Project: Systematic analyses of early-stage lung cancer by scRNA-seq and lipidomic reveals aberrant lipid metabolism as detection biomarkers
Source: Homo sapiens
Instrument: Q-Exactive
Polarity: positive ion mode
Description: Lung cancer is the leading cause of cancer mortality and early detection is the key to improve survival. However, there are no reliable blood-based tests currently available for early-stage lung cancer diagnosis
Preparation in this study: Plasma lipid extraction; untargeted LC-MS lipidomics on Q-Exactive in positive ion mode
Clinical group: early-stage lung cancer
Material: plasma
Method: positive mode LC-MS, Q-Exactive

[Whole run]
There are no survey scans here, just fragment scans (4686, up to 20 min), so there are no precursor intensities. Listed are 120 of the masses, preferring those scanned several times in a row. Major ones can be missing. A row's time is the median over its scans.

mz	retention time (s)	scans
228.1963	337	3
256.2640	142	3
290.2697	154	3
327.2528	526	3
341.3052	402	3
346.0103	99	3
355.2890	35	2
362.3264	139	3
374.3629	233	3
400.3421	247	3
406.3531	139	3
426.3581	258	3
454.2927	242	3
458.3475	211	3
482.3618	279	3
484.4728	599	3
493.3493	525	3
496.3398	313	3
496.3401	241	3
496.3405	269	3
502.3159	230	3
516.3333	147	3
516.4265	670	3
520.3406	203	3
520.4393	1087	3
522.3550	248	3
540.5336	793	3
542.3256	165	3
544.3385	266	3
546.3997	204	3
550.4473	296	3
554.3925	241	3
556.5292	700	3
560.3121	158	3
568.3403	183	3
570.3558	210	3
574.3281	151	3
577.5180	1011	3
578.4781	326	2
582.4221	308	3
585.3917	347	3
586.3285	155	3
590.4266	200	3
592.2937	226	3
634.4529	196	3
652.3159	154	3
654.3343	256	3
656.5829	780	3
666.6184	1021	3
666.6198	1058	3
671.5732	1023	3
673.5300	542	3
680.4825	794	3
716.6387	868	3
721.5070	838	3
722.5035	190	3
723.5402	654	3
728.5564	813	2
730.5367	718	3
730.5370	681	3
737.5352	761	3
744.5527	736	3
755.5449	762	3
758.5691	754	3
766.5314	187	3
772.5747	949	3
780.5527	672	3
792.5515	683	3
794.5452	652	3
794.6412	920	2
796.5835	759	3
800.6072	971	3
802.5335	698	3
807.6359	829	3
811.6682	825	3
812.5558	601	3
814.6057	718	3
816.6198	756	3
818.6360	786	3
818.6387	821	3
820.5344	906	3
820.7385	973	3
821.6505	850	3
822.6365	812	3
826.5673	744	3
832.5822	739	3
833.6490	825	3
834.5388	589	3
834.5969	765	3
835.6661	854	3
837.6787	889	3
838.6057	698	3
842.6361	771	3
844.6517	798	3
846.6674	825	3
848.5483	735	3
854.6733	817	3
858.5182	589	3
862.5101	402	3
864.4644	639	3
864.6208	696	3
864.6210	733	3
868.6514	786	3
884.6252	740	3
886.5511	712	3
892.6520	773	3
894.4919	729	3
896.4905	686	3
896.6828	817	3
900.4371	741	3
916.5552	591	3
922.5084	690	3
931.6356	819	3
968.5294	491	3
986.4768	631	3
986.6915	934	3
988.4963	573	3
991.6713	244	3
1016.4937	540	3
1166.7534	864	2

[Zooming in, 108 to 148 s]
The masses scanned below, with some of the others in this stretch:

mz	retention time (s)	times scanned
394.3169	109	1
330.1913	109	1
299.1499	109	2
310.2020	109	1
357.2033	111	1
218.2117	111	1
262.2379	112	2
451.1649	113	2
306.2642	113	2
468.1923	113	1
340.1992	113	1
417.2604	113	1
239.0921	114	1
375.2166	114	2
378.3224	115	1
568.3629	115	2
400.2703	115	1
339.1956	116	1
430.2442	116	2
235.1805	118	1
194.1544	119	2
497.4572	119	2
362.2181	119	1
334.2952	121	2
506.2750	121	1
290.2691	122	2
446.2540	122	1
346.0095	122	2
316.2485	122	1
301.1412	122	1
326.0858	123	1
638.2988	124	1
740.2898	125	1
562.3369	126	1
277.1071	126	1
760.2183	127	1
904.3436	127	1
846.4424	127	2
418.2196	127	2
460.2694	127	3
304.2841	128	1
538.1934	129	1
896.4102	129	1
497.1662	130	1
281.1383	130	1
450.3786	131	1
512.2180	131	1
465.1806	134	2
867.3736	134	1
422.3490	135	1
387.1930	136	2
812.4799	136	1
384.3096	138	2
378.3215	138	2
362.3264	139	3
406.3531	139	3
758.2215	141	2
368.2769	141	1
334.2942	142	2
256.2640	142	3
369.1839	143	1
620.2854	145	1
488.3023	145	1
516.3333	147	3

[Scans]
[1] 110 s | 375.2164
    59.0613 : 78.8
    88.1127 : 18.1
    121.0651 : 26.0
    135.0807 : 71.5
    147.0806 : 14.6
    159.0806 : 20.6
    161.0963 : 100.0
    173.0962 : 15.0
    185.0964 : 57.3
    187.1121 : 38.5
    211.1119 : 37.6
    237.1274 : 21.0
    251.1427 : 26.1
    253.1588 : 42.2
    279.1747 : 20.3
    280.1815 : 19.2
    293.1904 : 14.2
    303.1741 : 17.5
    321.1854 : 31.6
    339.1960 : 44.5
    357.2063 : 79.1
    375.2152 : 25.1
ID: C22H30O5, seen as [M+H]+. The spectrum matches methylprednisolone, CC1CC2C(C(O)CC3(C)C2CCC3(O)C(=O)CO)C2(C)C=CC(=O)C=C12 (MSI level 2). Alternative with the same formula: CC1=C2CC(=O)C=CC2(C)C2C(O)CC3(C)C(CCC3(O)C(=O)CO)C2C1. Class: Steroids and steroid derivatives.
Peaks: 375.2152 = precursor | 357.2063 = C22H29O4+ (loss of H2O) | 339.1960 = C22H27O3+ (loss of 2 H2O) | 321.1854 = C22H25O2+ (loss of 3 H2O) | 303.1741 = C22H23O+ | 293.1904 = C21H25O+ | 279.1747 = C20H23O+ | 253.1588 = C18H21O+ | 211.1119 = C15H15O+ | 187.1121 = C13H15O+ | 185.0964 = C13H13O+ | 173.0962 = C12H13O+ | 161.0963 = C11H13O+ | 159.0806 = C11H11O+ | 147.0806 = C10H11O+ | 135.0807 = C9H11O+ | 121.0651 = C8H9O+

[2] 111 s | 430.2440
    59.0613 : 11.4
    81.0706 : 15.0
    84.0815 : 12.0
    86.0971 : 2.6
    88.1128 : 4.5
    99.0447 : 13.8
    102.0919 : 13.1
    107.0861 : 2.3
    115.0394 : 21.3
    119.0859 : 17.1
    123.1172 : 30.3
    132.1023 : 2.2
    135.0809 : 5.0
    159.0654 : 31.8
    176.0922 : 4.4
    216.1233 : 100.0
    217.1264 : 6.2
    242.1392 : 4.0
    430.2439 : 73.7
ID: Likely COC(=O)CCC(=O)OCCN1C(C)(C)CC(OC(=O)CCC(=O)OC)CC1(C)C (C21H35NO8, [M+H]+). Estimated probability 0.77. Class: Carboxylic acids and derivatives.
Candidates for C21H35NO8 [M+H]+, with the chance of each: COC(=O)CCC(=O)OCCN1C(C)(C)CC(OC(=O)CCC(=O)OC)CC1(C)C (0.77) | other (0.23)
Peaks: 430.2439 = precursor | 216.1233 = C10H18NO4+ | 176.0922 = C7H14NO4+ | 159.0654 = C7H11O4+ (*CCOC(=O)CCC(=O)OC) | 135.0809 = C9H11O+ | 123.1172 = C9H15+ | 119.0859 = C9H11+ | 115.0394 = C5H7O3+ (*C(=O)CCC(=O)OC) | 102.0919 = C5H12NO+ | 99.0447 = C5H7O2+ | 88.1128 = C5H14N+ | 84.0815 = C5H10N+ tetrahydropyridinium (piperidine type) | 81.0706 = C6H9+

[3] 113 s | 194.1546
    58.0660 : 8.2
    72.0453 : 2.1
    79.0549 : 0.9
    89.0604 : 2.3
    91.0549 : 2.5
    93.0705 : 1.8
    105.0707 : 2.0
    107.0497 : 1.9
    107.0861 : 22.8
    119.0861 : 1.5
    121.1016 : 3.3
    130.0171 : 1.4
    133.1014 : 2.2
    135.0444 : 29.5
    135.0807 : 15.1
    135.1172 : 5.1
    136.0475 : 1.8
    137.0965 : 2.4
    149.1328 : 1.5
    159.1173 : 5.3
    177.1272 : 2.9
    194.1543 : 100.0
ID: The ion is C12H20NO+. Estimated probability 0.99.
Peaks: 194.1543 = precursor | 177.1272 = C12H17O+ (loss of NH3) | 159.1173 = C12H15+ (loss of H2O + NH3) | 149.1328 = C11H17+ (loss of CH3NO) | 137.0965 = C9H13O+ (loss of C3H7N) | 135.1172 = C10H15+ (loss of C2H5NO) | 135.0807 = C9H11O+ (loss of C3H9N) | 133.1014 = C10H13+ (loss of C2H7NO) | 121.1016 = C9H13+ (loss of C3H7NO) | 119.0861 = C9H11+ (loss of C3H9NO) | 107.0861 = C8H11+ (loss of C4H9NO) | 107.0497 = C7H7O+ (loss of C5H13N) | 105.0707 = C8H9+ (loss of C4H11NO) | 93.0705 = C7H9+ | 91.0549 = C7H7+ | 72.0453 = C3H6NO+ | 58.0660 = C3H8N+

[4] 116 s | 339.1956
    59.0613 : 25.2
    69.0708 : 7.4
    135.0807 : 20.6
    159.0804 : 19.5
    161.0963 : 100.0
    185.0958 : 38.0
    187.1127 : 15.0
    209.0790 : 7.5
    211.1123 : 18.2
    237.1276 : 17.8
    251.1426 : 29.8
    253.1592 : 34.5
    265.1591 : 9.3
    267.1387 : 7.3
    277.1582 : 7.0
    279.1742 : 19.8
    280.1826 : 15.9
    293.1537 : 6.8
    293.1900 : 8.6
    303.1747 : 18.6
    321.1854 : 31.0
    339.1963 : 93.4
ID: Appears at about the same time as scan 1, and together they fit one molecule, C22H30O5, as [M+H]+ there and [M+H-2H2O]+ here. So this ion is probably C22H27O3+.
Peaks: 339.1963 = precursor | 321.1854 = C22H25O2+ (loss of H2O) | 303.1747 = C22H23O+ (loss of 2 H2O) | 293.1900 = C21H25O+ (loss of CH2O2) | 293.1537 = C20H21O2+ (loss of C2H6O) | 279.1742 = C20H23O+ (loss of C2H4O2) | 277.1582 = C20H21O+ (loss of C2H6O2) | 267.1387 = C18H19O2+ (loss of C4H8O) | 265.1591 = C19H21O+ (loss of C3H6O2) | 253.1592 = C18H21O+ (loss of C4H6O2) | 251.1426 = C18H19O+ (loss of C4H8O2) | 237.1276 = C17H17O+ | 211.1123 = C15H15O+ | 187.1127 = C13H15O+ | 185.0958 = C13H13O+ | 161.0963 = C11H13O+ | 159.0804 = C11H11O+ | 135.0807 = C9H11O+ | 69.0708 = C5H9+

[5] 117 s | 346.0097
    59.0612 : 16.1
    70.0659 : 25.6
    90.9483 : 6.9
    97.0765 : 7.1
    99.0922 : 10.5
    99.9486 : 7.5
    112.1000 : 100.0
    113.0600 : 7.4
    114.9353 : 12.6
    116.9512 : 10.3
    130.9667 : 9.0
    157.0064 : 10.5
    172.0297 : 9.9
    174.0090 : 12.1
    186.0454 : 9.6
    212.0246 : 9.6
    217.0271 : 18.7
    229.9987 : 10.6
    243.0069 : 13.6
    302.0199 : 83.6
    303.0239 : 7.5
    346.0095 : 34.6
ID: Precursor loses CO2 to 302.0199. Small ions: 99.0922 C5H11N2+, 97.0765 C5H9N2+, 70.0659 C4H8N+, 59.0612 C2H7N2+. No confident formula. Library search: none.

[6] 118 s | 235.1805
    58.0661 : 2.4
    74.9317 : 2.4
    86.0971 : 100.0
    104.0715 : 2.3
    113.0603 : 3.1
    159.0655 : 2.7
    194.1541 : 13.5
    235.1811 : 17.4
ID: Likely formula C14H22N2O ([M+H]+, ion C14H23N2O+). Estimated probability 1.00.
Peaks: 235.1811 = precursor | 194.1541 = C12H20NO+ (loss of C2H3N) | 86.0971 = C5H12N+

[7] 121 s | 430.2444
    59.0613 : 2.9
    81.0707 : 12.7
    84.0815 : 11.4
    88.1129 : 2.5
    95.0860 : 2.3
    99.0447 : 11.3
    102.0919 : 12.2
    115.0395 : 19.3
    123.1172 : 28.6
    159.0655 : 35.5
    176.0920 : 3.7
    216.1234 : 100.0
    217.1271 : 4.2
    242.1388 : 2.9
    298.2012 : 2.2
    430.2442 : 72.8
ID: Likely COC(=O)CCC(=O)OCCN1C(C)(C)CC(OC(=O)CCC(=O)OC)CC1(C)C (C21H35NO8, [M+H]+). Estimated probability 0.78. Class: Carboxylic acids and derivatives.
Candidates for C21H35NO8 [M+H]+, with the chance of each: COC(=O)CCC(=O)OCCN1C(C)(C)CC(OC(=O)CCC(=O)OC)CC1(C)C (0.78) | other (0.22)
Peaks: 430.2442 = precursor | 216.1234 = C10H18NO4+ | 159.0655 = C7H11O4+ (*CCOC(=O)CCC(=O)OC) | 123.1172 = C9H15+ | 115.0395 = C5H7O3+ (*C(=O)CCC(=O)OC) | 102.0919 = C5H12NO+ | 99.0447 = C5H7O2+ | 84.0815 = C5H10N+ tetrahydropyridinium (piperidine type) | 81.0707 = C6H9+

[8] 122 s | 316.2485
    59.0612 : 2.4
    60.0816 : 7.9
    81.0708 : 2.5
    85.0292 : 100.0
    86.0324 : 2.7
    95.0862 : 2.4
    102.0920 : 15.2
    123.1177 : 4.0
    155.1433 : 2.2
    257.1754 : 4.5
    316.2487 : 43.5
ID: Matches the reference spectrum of CAR 10:0: C17H33NO4, ion [M+H]+. The spectrum gives chain length, not branching or attachment site. Compound class: acylcarnitine.
Peaks: 316.2487 = precursor | 257.1754 = C14H25O4+ (loss of C3H9N) | 155.1433 = C10H19O+ | 95.0862 = C7H11+ | 85.0292 = C4H5O2+ | 81.0708 = C6H9+ | 60.0816 = C3H10N+

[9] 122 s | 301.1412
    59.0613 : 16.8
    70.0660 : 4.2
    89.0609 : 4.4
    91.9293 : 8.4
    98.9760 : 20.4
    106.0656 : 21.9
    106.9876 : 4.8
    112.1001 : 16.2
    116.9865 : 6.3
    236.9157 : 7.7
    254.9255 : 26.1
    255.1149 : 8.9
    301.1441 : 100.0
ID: Small ions: 106.0656 C7H8N+, 89.0609 C4H9O2+, 70.0660 C4H8N+, 59.0613 C2H7N2+. No confident formula. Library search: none.

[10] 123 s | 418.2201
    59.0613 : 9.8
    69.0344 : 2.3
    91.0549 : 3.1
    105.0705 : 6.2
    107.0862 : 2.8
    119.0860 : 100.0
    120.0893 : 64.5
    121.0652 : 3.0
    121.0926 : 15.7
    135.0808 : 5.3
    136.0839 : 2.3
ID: Small ions: 119.0860 C9H11+, 105.0705 C8H9+, 59.0613 C2H7N2+. No confident formula. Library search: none.

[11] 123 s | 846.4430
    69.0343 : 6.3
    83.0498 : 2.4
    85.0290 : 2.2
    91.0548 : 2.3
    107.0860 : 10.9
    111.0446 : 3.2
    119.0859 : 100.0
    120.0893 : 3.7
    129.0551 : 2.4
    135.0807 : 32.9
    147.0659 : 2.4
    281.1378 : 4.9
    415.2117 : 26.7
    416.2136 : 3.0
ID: Small ions: 119.0859 C9H11+, 107.0860 C8H11+. No confident formula. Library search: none.

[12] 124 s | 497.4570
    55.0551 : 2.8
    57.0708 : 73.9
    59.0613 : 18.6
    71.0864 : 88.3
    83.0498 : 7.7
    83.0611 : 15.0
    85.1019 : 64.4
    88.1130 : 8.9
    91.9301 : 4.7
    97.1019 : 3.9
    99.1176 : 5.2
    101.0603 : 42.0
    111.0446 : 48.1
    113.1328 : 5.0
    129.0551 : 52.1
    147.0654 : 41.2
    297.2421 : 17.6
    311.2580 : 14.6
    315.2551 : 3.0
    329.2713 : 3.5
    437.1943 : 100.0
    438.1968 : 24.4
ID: Best ion formula, uncertain: C31H61O4+. Estimated probability 0.80.
Peaks: 311.2580 = C19H35O3+ | 297.2421 = C18H33O3+ | 147.0654 = C6H11O4+ | 129.0551 = C6H9O3+ | 113.1328 = C8H17+ | 111.0446 = C6H7O2+ | 101.0603 = C5H9O2+ | 99.1176 = C7H15+ | 85.1019 = C6H13+ | 83.0498 = C5H7O+ | 71.0864 = C5H11+ | 57.0708 = C4H9+

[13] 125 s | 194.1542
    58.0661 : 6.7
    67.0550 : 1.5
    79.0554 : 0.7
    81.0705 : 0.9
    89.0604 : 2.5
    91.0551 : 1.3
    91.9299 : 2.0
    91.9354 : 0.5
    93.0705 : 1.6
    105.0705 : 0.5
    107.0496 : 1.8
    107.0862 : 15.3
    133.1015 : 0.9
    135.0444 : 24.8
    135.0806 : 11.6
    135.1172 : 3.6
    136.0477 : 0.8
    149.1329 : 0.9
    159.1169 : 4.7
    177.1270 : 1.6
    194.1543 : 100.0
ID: Likely formula C12H19NO ([M+H]+, ion C12H20NO+). Estimated probability 0.70.
Peaks: 194.1543 = precursor | 177.1270 = C12H17O+ (loss of NH3) | 159.1169 = C12H15+ (loss of H2O + NH3) | 135.1172 = C10H15+ (loss of C2H5NO) | 135.0806 = C9H11O+ (loss of C3H9N) | 107.0862 = C8H11+ (loss of C4H9NO) | 107.0496 = C7H7O+ (loss of C5H13N) | 93.0705 = C7H9+ | 91.0551 = C7H7+ | 67.0550 = C5H7+ | 58.0661 = C3H8N+

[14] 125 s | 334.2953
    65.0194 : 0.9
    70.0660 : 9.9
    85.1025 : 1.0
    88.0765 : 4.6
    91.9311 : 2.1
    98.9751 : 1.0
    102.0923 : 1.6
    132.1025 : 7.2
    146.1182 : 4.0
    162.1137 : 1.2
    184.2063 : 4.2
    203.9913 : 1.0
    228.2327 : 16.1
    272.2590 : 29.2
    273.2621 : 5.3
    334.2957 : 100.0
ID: [M+H]+ of C18H39NO4; a weak lead is 2-[2-[decyl-[2-(2-hydroxyethoxy)ethyl]amino]ethoxy]ethanol, CCCCCCCCCCN(CCOCCO)CCOCCO or something close to it. Estimated probability 0.63.
Peaks: 334.2957 = precursor | 272.2590 = C16H34NO2+ (loss of C2H6O2) | 228.2327 = C14H30NO+ | 184.2063 = C12H26N+ | 162.1137 = C7H16NO3+ | 146.1182 = C7H16NO2+ | 132.1025 = C6H14NO2+ | 102.0923 = C5H12NO+ | 88.0765 = C4H10NO+ | 70.0660 = C4H8N+

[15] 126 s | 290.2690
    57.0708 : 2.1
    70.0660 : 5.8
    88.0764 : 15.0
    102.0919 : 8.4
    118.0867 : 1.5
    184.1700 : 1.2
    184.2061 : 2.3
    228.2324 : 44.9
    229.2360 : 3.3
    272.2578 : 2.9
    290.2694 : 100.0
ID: [M+H]+ of C16H35NO3; probably 2-[decyl-[2-(2-hydroxyethoxy)ethyl]amino]ethanol, CCCCCCCCCCN(CCO)CCOCCO or a near isomer. Estimated probability 0.72.
Peaks: 290.2694 = precursor | 272.2578 = C16H34NO2+ (loss of H2O) | 228.2324 = C14H30NO+ (loss of C2H6O2) | 184.2061 = C12H26N+ | 102.0919 = C5H12NO+ | 88.0764 = C4H10NO+ | 70.0660 = C4H8N+ | 57.0708 = C4H9+

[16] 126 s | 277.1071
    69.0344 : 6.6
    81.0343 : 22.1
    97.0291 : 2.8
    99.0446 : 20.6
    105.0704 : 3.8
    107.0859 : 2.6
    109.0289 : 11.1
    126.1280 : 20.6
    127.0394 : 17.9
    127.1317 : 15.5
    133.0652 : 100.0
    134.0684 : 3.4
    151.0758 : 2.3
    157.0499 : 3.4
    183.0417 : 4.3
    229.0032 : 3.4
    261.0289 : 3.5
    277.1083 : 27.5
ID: The ion is C15H17O5+. Estimated probability 0.97.
Peaks: 277.1083 = precursor | 133.0652 = C9H9O+ | 127.0394 = C6H7O3+ | 109.0289 = C6H5O2+ | 99.0446 = C5H7O2+ | 81.0343 = C5H5O+ | 69.0344 = C4H5O+

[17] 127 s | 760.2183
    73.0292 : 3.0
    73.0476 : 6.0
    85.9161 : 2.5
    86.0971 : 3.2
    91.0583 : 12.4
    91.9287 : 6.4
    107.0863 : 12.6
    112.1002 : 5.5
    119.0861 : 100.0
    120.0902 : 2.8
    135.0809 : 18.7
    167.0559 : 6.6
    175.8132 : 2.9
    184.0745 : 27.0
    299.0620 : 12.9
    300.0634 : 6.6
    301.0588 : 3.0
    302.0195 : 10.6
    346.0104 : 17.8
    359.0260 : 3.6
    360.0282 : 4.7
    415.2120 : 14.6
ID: Small ions: 119.0861 C9H11+, 107.0863 C8H11+. No confident formula. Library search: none.

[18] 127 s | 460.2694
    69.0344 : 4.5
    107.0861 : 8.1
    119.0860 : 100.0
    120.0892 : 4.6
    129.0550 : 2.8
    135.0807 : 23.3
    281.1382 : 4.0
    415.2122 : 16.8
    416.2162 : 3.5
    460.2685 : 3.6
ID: Precursor loses C2H7N to 415.2122. Tentative formulas, best first: C26H38NO6+, score 0.59. If C26H38NO6+: peaks explained: 415.2122 C24H31O6+, 281.1382 C15H21O5+, 135.0807 C9H11O+, 119.0860 C9H11+, 107.0861 C8H11+, 69.0344 C4H5O+. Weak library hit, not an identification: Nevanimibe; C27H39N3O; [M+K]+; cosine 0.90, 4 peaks.

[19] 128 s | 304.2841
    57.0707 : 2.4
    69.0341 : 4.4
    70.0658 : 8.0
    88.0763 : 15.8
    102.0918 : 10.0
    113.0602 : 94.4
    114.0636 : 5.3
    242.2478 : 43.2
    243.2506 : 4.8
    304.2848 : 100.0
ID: Likely formula C17H37NO3 ([M+H]+, ion C17H38NO3+). Estimated probability 0.79.
Candidates for C17H37NO3 [M+H]+, with the chance of each: CCCCCCCCCCCN(CCO)CCOCCO (in silico) (0.18) | other (0.82)
Peaks: 304.2848 = precursor | 242.2478 = C15H32NO+ (loss of C2H6O2) | 113.0602 = C6H9O2+ | 102.0918 = C5H12NO+ | 88.0763 = C4H10NO+ | 70.0658 = C4H8N+ | 69.0341 = C4H5O+

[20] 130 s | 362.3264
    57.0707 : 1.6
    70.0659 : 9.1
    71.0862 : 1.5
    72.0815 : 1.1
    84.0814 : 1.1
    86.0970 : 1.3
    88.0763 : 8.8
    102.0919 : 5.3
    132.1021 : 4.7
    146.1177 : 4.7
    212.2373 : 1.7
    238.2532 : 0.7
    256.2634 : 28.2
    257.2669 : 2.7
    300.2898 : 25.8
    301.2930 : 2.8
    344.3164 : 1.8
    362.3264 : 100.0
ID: [M+H]+ of C20H43NO4; a weak lead is CCCCCCCCCCCCN(CCOCCO)CCOCCO or something close to it. Estimated probability 0.56. Class: Organonitrogen compounds.
Peaks: 362.3264 = precursor | 344.3164 = C20H42NO3+ (loss of H2O) | 300.2898 = C18H38NO2+ (loss of C2H6O2) | 256.2634 = C16H34NO+ | 212.2373 = C14H30N+ | 146.1177 = C7H16NO2+ | 132.1021 = C6H14NO2+ | 102.0919 = C5H12NO+ | 88.0763 = C4H10NO+ | 86.0970 = C5H12N+ | 72.0815 = C4H10N+ | 71.0862 = C5H11+ | 70.0659 = C4H8N+ | 57.0707 = C4H9+

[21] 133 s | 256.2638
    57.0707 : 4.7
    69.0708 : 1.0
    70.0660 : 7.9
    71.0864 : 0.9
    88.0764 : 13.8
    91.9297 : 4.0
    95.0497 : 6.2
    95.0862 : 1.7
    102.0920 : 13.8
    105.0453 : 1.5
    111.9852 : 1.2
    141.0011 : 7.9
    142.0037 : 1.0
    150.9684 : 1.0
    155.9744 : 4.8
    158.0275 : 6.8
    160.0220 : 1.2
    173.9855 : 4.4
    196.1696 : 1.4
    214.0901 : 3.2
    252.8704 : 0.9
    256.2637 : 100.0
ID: Likely formula C16H33NO ([M+H]+, ion C16H34NO+). Estimated probability 0.92.
Peaks: 256.2637 = precursor | 102.0920 = C5H12NO+ | 95.0862 = C7H11+ | 88.0764 = C4H10NO+ | 71.0864 = C5H11+ | 70.0660 = C4H8N+ | 69.0708 = C5H9+ | 57.0707 = C4H9+

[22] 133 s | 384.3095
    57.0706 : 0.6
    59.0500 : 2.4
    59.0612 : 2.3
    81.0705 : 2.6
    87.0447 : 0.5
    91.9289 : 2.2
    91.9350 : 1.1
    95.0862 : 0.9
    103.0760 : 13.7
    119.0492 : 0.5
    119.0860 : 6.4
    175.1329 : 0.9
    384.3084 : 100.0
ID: Appears at about the same time as scan 20, and together they fit one molecule, C20H43NO4, as [M+H]+ there and [M+Na]+ here. So this ion is probably C20H43NNaO4+.
Peaks: 384.3084 = precursor | 175.1329 = C9H19O3+ | 119.0860 = C9H11+ | 103.0760 = C5H11O2+ | 95.0862 = C7H11+ | 81.0705 = C6H9+ | 59.0500 = C3H7O+ | 57.0706 = C4H9+

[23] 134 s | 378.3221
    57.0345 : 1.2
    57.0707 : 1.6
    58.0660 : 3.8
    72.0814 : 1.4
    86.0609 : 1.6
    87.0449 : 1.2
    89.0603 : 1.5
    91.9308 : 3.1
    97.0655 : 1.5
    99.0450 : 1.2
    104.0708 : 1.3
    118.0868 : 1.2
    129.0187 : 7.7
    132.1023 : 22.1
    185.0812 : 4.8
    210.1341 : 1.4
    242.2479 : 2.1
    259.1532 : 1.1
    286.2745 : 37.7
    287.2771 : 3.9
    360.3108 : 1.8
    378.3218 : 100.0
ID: Likely formula C20H44NO5 ([M]+, ion C20H44NO5+). Estimated probability 0.88. Class: Organonitrogen compounds.
Candidates for C20H44NO5 [M]+, with the chance of each: CCCCCCCCCCCC[N+](CCO)(CC(O)CO)CC(O)CO (in silico) (0.19) | other (0.81)
Peaks: 378.3218 = precursor | 360.3108 = C20H42NO4+ (loss of H2O) | 286.2745 = C17H36NO2+ (loss of C3H8O3) | 242.2479 = C15H32NO+ | 132.1023 = C6H14NO2+ | 86.0609 = C4H8NO+ | 58.0660 = C3H8N+ | 57.0707 = C4H9+

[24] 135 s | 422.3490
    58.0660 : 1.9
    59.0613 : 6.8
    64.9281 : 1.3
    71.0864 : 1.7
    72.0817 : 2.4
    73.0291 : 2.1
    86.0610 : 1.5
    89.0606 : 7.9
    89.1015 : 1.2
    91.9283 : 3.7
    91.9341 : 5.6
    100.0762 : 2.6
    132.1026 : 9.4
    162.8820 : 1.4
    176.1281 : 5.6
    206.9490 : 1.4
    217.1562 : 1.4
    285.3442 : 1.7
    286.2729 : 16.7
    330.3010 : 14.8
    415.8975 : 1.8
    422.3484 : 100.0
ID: Best ion formula, uncertain: C22H48NO6+. Estimated probability 0.84.
Peaks: 422.3484 = precursor | 330.3010 = C19H40NO3+ (loss of C3H8O3) | 286.2729 = C17H36NO2+ | 176.1281 = C8H18NO3+ | 132.1026 = C6H14NO2+ | 100.0762 = C5H10NO+ | 86.0610 = C4H8NO+ | 73.0291 = C3H5O2+ | 72.0817 = C4H10N+ | 71.0864 = C5H11+ | 58.0660 = C3H8N+

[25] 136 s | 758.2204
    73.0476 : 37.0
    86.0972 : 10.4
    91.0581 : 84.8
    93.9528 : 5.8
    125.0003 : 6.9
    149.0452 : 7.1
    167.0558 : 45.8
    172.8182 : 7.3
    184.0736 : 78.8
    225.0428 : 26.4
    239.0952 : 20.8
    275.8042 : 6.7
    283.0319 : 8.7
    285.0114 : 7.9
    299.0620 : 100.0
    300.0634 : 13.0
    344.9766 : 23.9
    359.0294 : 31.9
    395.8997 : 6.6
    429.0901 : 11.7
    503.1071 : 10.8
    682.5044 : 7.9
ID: Likely siloxane background ion. Estimated probability 0.95.

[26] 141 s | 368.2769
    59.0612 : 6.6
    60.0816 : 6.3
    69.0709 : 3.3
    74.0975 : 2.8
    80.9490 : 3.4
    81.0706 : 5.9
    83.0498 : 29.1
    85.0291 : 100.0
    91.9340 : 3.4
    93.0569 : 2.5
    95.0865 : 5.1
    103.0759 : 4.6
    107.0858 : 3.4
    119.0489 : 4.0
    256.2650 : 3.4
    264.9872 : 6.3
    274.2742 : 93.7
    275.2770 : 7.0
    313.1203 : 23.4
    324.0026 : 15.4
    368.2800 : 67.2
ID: Best ion formula, uncertain: C21H38NO4+. This scan alone may not settle the call.

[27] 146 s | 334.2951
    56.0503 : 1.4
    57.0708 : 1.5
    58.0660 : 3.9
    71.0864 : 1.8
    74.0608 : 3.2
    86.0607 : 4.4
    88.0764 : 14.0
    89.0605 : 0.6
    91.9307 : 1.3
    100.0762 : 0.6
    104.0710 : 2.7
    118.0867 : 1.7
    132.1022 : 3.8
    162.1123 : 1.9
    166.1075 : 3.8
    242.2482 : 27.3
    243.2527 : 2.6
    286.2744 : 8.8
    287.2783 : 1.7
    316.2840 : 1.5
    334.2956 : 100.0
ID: Likely formula C18H39NO4 ([M+H]+, ion C18H40NO4+). Estimated probability 0.94. Class: Organonitrogen compounds.
Candidates for C18H39NO4 [M+H]+, with the chance of each: CCCCCCCCCCCC[N+]([O-])(CCO)CCOCCO (in silico) (0.12) | 3-[2,3-dihydroxypropyl(dodecyl)amino]propane-1,2-diol, CCCCCCCCCCCCN(CC(O)CO)CC(O)CO (0.11) | other (0.77)
Peaks: 334.2956 = precursor | 316.2840 = C18H38NO3+ (loss of H2O) | 286.2744 = C17H36NO2+ (loss of CH4O2) | 242.2482 = C15H32NO+ (loss of C3H8O3) | 166.1075 = C6H16NO4+ | 162.1123 = C7H16NO3+ | 132.1022 = C6H14NO2+ | 118.0867 = C5H12NO2+ | 104.0710 = C4H10NO2+ | 88.0764 = C4H10NO+ | 86.0607 = C4H8NO+ | 74.0608 = C3H8NO+ | 71.0864 = C5H11+ | 58.0660 = C3H8N+ | 57.0708 = C4H9+ | 56.0503 = C3H6N+

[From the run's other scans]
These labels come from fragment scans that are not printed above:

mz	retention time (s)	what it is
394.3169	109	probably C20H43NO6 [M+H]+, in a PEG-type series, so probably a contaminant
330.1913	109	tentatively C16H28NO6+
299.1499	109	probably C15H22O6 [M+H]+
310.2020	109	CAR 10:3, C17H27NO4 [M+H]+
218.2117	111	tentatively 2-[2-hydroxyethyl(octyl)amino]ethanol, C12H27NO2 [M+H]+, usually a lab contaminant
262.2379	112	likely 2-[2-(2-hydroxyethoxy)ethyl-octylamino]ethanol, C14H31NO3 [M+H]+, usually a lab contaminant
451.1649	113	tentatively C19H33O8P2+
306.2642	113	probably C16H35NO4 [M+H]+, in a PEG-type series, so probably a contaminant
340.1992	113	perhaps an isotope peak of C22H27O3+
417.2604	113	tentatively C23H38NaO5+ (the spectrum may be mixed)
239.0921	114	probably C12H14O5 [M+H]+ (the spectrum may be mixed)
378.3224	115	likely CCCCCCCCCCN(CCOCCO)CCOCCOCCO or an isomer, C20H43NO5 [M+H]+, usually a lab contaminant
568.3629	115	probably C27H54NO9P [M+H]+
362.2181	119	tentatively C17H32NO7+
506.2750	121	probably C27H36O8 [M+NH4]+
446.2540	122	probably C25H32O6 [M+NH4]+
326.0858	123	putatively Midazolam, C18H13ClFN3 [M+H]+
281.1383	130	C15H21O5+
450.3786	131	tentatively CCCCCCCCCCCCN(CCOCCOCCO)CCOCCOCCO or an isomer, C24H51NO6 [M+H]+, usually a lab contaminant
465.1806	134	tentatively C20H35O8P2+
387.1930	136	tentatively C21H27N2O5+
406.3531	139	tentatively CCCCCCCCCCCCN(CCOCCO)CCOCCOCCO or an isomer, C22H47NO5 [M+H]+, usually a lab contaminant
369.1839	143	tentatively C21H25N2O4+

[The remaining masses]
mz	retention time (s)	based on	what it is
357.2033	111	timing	probably [M+H-H2O]+ of the molecule that gives 375.2166 (putatively methylprednisolone or an isomer)
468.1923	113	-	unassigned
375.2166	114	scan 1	putatively methylprednisolone or an isomer, C22H30O5 [M+H]+
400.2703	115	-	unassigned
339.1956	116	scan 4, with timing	probably [M+H-2H2O]+ of the molecule that gives 375.2166 (putatively methylprednisolone or an isomer)
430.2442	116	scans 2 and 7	likely COC(=O)CCC(=O)OCCN1C(C)(C)CC(OC(=O)CCC(=O)OC)CC1(C)C, C21H35NO8 [M+H]+, usually a lab contaminant
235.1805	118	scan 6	probably C14H22N2O [M+H]+
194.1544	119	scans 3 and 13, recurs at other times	probably C12H19NO [M+H]+ (perhaps background, or a peak's tail)
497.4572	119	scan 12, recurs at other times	tentatively C31H61O4+ (perhaps background, or a peak's tail)
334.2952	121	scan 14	tentatively 2-[2-[decyl-[2-(2-hydroxyethoxy)ethyl]amino]ethoxy]ethanol or an isomer, C18H39NO4 [M+H]+, usually a lab contaminant
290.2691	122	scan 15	likely 2-[decyl-[2-(2-hydroxyethoxy)ethyl]amino]ethanol or an isomer, C16H35NO3 [M+H]+, usually a lab contaminant
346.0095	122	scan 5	unassigned
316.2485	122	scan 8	putatively CAR 10:0, C17H33NO4 [M+H]+
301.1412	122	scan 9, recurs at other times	unassigned (perhaps background, or a peak's tail)
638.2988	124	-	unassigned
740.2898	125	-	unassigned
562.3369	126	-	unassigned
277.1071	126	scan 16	C15H17O5+
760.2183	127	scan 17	unassigned
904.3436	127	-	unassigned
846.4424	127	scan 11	unassigned
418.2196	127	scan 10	unassigned
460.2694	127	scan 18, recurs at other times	unassigned (perhaps background, or a peak's tail)
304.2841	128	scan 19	probably C17H37NO3 [M+H]+
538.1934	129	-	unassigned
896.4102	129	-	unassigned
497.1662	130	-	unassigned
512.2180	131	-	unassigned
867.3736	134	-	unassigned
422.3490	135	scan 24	tentatively C22H48NO6+, in a PEG-type series, so probably a contaminant
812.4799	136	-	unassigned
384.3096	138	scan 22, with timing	probably [M+Na]+ of the molecule that gives 362.3264 (tentatively CCCCCCCCCCCCN(CCOCCO)CCOCCO or an isomer), usually a lab contaminant
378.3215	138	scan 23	probably C20H44NO5 [M]+, in a PEG-type series, so probably a contaminant
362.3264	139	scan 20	tentatively CCCCCCCCCCCCN(CCOCCO)CCOCCO or an isomer, C20H43NO4 [M+H]+, usually a lab contaminant
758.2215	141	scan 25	probably a siloxane background ion
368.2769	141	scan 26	tentatively C21H38NO4+
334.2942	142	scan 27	probably C18H39NO4 [M+H]+, in a PEG-type series, so probably a contaminant
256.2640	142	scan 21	probably C16H33NO [M+H]+
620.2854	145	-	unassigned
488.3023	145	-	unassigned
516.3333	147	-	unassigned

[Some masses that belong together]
- At 114 s, 3 masses probably come from one molecule, putatively methylprednisolone or an isomer (C22H30O5): 375.2166 [M+H]+, 357.2033 [M+H-H2O]+ and 339.1956 [M+H-2H2O]+.
- At 139 s, 2 masses probably come from one molecule, tentatively CCCCCCCCCCCCN(CCOCCO)CCOCCO or an isomer (C20H43NO4), usually a lab contaminant: 362.3264 [M+H]+ and 384.3096 [M+Na]+.